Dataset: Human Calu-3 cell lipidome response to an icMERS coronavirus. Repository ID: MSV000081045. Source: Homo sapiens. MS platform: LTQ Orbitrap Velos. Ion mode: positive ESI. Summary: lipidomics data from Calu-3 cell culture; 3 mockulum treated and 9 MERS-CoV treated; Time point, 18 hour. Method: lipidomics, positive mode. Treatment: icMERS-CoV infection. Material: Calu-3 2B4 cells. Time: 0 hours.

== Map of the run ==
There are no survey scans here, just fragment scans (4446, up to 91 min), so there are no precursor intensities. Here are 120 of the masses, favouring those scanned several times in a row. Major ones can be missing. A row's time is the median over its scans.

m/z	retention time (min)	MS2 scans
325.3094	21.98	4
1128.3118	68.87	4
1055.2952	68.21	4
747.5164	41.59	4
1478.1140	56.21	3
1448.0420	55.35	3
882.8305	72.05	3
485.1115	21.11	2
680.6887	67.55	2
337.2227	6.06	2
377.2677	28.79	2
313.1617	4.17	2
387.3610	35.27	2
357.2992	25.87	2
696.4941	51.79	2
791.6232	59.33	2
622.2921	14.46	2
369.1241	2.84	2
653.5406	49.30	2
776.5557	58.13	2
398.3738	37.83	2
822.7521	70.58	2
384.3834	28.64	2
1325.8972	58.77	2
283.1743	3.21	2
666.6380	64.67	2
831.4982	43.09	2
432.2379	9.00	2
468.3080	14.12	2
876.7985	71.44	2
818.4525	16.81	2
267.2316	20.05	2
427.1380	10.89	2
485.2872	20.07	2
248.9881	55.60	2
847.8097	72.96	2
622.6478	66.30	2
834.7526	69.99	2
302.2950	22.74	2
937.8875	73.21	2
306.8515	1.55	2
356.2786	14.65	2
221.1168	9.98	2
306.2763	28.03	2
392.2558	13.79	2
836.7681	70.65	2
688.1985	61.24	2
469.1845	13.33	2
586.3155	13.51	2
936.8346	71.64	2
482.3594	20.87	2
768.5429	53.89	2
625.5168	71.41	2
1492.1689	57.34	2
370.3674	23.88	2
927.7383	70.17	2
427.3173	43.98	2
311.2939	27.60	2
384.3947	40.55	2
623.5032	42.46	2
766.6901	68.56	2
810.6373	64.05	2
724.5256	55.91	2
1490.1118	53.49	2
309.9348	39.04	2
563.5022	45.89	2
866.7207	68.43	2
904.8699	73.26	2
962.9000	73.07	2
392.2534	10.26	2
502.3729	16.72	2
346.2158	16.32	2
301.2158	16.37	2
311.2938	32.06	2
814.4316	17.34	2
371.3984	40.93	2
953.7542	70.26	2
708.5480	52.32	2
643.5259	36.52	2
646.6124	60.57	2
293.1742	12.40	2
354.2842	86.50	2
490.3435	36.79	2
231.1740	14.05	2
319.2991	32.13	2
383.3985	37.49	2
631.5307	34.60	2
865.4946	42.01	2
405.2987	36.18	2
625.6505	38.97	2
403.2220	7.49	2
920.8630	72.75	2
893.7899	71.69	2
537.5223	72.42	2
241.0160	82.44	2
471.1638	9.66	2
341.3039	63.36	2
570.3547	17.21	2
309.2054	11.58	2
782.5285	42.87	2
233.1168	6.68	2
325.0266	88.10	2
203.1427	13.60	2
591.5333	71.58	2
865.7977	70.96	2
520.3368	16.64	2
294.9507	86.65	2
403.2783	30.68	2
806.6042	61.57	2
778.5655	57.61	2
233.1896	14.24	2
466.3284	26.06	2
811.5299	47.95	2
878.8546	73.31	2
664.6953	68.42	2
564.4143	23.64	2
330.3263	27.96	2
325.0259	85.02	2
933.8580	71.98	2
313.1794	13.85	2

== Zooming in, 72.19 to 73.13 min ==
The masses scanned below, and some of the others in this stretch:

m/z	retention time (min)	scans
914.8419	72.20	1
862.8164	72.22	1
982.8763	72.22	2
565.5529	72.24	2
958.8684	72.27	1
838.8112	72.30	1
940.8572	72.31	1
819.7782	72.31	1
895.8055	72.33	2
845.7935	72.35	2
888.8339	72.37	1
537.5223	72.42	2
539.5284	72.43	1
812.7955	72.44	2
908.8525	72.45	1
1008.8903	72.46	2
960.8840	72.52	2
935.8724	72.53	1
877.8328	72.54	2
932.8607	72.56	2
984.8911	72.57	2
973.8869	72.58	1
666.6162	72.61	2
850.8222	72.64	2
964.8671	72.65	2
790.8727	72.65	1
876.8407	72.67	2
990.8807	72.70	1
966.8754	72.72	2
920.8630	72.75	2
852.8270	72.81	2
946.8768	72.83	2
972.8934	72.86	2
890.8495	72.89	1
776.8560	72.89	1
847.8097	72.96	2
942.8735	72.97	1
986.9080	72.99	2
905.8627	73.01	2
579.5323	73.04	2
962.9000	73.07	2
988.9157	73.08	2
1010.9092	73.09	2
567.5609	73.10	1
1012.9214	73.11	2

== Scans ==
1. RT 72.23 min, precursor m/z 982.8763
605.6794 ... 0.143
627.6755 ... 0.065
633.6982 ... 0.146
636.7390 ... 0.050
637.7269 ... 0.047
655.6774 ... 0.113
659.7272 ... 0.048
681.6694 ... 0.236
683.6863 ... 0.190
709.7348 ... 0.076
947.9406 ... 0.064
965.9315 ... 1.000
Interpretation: Ion formula probably C63H116NO6+. This scan alone may not settle the call. Some main peaks are unassigned, so the spectrum may be mixed.

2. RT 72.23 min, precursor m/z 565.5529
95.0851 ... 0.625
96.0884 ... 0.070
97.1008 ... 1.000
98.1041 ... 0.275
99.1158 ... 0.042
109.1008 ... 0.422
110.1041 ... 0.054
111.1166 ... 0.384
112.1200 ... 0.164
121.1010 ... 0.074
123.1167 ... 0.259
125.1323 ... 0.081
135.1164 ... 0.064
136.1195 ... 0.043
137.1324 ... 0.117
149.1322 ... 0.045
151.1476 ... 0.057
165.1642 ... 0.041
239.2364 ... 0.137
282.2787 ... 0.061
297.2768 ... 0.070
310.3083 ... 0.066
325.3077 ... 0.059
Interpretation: Small ions: 123.1167 C9H15+, 111.1166 C8H15+, 109.1008 C8H13+, 97.1008 C7H13+, 95.0851 C7H11+. Ranked ion formulas (unconfirmed): C37H73O3+, score 0.30.

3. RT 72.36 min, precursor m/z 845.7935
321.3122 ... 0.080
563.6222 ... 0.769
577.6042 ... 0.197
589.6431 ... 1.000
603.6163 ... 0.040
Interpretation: Ion formula probably C55H105O5+. This scan alone may not settle the call. Some main peaks are unassigned, so the spectrum may be mixed.

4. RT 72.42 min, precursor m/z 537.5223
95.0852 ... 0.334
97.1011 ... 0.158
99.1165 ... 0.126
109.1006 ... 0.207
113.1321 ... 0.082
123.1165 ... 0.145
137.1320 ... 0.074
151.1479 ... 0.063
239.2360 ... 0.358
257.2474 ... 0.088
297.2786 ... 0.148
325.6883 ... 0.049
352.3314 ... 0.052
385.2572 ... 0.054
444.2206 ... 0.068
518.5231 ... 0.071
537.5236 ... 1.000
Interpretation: Ion formula probably C35H69O3+. Estimated probability 0.70.

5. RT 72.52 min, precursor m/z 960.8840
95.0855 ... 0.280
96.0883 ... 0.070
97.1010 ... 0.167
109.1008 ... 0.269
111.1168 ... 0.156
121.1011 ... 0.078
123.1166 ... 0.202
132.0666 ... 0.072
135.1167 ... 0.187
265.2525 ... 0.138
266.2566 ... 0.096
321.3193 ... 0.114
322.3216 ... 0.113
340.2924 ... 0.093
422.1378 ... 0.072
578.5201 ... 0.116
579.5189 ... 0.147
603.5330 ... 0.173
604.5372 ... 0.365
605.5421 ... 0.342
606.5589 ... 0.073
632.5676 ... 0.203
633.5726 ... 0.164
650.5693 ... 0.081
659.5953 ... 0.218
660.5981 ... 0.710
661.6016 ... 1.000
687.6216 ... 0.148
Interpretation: Composition C61H116NO6+; not identified further. Estimated probability 0.91. Likely class: Glycerolipids. What was isolated is the M+2 isotope of that ion.

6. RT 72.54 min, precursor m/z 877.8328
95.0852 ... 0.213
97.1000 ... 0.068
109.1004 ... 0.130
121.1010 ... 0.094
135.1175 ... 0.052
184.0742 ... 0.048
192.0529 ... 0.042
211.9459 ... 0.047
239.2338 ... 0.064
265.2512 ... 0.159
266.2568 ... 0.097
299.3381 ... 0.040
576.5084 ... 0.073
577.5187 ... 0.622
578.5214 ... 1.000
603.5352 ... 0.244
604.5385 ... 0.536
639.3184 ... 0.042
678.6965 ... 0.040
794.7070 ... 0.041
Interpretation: Small ions: 121.1010 C9H13+, 109.1004 C8H13+, 95.0852 C7H11+.

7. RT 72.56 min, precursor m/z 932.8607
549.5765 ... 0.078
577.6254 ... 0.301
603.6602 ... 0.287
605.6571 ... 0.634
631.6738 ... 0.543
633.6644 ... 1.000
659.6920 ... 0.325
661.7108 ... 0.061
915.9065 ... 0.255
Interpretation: Ion formula probably C59H114NO6+. This scan alone may not settle the call. Estimated probability 0.74.

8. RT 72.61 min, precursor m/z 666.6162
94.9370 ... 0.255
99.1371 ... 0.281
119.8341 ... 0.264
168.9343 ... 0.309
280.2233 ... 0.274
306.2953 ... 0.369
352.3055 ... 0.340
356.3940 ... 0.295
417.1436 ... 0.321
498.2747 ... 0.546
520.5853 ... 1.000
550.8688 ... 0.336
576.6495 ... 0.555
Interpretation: Composition C45H80NO2+; not identified further. This scan alone may not settle the call.

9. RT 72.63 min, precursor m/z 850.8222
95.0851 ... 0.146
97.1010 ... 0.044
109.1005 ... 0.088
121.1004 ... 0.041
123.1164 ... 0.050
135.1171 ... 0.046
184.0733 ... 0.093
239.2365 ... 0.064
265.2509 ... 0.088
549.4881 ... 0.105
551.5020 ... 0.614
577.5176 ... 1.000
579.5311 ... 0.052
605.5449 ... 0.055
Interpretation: Ion formula probably C54H108NO5+. This scan alone may not settle the call. Some main peaks are unassigned, so the spectrum may be mixed.

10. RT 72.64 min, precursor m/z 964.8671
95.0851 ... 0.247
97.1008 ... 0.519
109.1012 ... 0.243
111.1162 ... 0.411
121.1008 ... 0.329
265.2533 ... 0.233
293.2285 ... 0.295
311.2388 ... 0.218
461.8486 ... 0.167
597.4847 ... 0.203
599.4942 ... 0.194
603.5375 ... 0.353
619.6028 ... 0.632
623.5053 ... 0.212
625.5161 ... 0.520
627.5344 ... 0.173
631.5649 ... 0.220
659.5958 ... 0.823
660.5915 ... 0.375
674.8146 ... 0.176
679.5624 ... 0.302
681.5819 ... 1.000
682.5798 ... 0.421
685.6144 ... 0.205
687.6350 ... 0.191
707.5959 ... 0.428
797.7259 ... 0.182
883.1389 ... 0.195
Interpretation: Ion formula probably C63H114NO5+. Estimated probability 0.80. Likely class: Glycerolipids.

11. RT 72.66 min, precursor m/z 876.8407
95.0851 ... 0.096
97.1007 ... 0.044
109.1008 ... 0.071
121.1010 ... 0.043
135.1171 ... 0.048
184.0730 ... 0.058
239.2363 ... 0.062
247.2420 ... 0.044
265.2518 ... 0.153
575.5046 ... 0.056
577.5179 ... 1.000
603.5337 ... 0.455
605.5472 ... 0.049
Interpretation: Small ions: 109.1008 C8H13+, 95.0851 C7H11+.

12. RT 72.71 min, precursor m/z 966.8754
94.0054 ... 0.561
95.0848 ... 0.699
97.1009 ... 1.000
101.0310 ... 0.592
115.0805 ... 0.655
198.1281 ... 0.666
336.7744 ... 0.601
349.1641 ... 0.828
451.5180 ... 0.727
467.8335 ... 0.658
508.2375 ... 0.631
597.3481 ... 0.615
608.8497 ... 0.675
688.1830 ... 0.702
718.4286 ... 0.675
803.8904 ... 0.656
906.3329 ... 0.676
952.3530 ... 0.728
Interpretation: Ion formula probably C63H114NO5+. What was isolated is the M+2 isotope of that ion.

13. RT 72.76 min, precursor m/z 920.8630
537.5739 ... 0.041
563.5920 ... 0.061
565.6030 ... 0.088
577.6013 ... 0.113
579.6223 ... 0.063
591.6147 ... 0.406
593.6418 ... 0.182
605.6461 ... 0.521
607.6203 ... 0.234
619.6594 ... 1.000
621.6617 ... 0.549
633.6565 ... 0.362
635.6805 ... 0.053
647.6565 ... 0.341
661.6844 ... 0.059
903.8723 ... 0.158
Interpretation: Ion formula probably C58H114NO6+.

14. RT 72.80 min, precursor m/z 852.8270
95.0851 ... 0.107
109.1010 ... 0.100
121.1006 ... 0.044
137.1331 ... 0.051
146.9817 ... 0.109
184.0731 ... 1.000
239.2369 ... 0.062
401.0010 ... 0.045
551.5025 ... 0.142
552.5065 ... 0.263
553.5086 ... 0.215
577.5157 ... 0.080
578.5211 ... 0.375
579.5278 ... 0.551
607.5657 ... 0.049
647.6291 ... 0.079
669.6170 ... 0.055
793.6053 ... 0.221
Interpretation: Small ions: 109.1010 C8H13+, 95.0851 C7H11+.

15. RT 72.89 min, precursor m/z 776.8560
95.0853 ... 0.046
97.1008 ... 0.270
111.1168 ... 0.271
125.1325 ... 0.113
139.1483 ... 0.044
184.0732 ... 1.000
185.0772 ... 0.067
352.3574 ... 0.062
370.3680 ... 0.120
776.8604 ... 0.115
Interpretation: Small ions: 125.1325 C9H17+, 111.1168 C8H15+, 97.1008 C7H13+.

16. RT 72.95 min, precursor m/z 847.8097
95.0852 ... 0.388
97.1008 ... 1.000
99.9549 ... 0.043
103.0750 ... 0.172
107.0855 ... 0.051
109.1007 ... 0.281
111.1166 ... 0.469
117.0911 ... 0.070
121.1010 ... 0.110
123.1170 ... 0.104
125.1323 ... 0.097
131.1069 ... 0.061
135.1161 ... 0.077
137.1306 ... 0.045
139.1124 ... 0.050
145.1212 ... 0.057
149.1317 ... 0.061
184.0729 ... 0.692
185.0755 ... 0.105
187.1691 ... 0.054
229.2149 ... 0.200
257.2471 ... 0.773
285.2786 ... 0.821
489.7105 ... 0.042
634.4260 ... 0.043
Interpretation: Small ions: 111.1166 C8H15+, 109.1007 C8H13+, 103.0750 C5H11O2+, 97.1008 C7H13+, 95.0852 C7H11+.

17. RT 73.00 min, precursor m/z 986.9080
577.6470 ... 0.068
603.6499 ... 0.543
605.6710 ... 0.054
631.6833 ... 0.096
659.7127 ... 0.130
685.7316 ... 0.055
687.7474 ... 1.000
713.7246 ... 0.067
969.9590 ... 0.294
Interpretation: Ion formula probably C63H120NO6+. This scan alone may not settle the call.

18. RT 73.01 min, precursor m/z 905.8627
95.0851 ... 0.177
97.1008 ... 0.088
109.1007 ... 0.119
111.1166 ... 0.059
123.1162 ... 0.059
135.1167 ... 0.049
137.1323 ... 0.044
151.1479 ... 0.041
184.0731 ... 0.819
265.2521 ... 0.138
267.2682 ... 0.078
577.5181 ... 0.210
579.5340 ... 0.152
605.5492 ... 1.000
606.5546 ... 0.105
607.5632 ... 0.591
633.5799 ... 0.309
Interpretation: Small ions: 123.1162 C9H15+, 111.1166 C8H15+, 109.1007 C8H13+, 97.1008 C7H13+, 95.0851 C7H11+.

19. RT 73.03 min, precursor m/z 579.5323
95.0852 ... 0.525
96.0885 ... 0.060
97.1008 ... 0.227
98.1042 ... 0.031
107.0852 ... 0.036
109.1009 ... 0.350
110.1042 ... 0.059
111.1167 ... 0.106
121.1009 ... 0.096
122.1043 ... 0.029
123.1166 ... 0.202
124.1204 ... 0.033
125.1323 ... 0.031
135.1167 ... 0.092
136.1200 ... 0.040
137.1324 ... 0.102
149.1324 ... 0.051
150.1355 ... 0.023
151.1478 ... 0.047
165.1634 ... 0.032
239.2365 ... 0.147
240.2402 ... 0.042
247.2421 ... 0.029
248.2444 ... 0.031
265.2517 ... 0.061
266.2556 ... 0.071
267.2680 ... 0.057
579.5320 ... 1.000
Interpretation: Ion formula probably C37H71O4+.

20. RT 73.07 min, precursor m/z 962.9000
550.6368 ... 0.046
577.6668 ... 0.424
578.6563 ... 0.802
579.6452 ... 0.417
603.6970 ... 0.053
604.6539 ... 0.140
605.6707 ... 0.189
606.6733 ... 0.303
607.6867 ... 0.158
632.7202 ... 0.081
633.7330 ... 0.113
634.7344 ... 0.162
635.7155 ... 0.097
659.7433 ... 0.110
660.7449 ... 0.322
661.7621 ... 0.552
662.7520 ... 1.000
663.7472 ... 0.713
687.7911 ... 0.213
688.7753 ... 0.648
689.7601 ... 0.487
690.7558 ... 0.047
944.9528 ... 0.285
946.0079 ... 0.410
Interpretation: Ion formula probably C61H118NO6+. What was isolated is the M+2 isotope of that ion.

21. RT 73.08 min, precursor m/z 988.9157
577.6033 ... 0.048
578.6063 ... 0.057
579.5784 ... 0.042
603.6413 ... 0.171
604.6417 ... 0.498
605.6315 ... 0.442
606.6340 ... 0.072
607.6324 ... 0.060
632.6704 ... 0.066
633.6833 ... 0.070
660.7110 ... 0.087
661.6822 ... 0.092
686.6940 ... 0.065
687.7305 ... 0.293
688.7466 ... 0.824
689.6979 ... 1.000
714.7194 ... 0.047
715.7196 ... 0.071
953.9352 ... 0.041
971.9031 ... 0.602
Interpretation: Ion formula probably C63H120NO6+. What was isolated is the M+2 isotope of that ion.

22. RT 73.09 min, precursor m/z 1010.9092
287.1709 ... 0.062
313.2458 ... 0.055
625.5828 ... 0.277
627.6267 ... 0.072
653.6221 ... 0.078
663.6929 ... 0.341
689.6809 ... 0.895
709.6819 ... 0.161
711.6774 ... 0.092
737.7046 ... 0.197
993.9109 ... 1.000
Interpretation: Composition C65H120NO6+; not identified further. This scan alone may not settle the call.

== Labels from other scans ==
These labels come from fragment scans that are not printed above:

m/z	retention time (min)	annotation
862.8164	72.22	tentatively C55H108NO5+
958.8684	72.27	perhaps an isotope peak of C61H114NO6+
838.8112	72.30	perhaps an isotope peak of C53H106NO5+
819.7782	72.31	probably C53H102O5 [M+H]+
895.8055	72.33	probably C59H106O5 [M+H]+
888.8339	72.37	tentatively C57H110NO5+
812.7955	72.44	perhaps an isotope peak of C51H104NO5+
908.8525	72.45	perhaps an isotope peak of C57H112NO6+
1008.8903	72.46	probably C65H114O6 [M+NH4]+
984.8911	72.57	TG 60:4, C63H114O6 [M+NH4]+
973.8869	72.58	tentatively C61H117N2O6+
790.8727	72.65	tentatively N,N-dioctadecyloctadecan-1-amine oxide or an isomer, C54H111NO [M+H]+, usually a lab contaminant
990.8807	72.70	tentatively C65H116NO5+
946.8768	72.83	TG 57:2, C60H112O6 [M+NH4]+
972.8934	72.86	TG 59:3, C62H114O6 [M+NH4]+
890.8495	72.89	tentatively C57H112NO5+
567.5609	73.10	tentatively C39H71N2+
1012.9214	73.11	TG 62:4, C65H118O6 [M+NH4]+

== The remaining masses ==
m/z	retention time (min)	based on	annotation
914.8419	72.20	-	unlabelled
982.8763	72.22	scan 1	tentatively C63H116NO6+ (the spectrum may be mixed)
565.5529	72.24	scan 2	unlabelled
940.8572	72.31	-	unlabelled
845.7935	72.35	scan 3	tentatively C55H105O5+ (the spectrum may be mixed)
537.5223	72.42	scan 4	tentatively C35H69O3+
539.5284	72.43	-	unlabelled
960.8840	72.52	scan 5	perhaps an isotope peak of C61H116NO6+
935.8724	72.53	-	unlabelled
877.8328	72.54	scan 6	unlabelled
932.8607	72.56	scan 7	tentatively C59H114NO6+
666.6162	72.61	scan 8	probably C45H80NO2+
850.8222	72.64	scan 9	tentatively C54H108NO5+ (the spectrum may be mixed)
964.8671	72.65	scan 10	tentatively C63H114NO5+
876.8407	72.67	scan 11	unlabelled
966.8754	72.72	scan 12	perhaps an isotope peak of C63H114NO5+
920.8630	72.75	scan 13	tentatively C58H114NO6+
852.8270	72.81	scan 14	unlabelled
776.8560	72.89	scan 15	unlabelled
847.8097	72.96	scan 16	unlabelled
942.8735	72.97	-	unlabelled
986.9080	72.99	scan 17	tentatively C63H120NO6+
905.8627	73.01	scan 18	unlabelled
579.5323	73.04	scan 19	tentatively C37H71O4+
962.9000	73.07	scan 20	perhaps an isotope peak of C61H118NO6+
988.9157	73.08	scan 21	perhaps an isotope peak of C63H120NO6+
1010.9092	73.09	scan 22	probably C65H120NO6+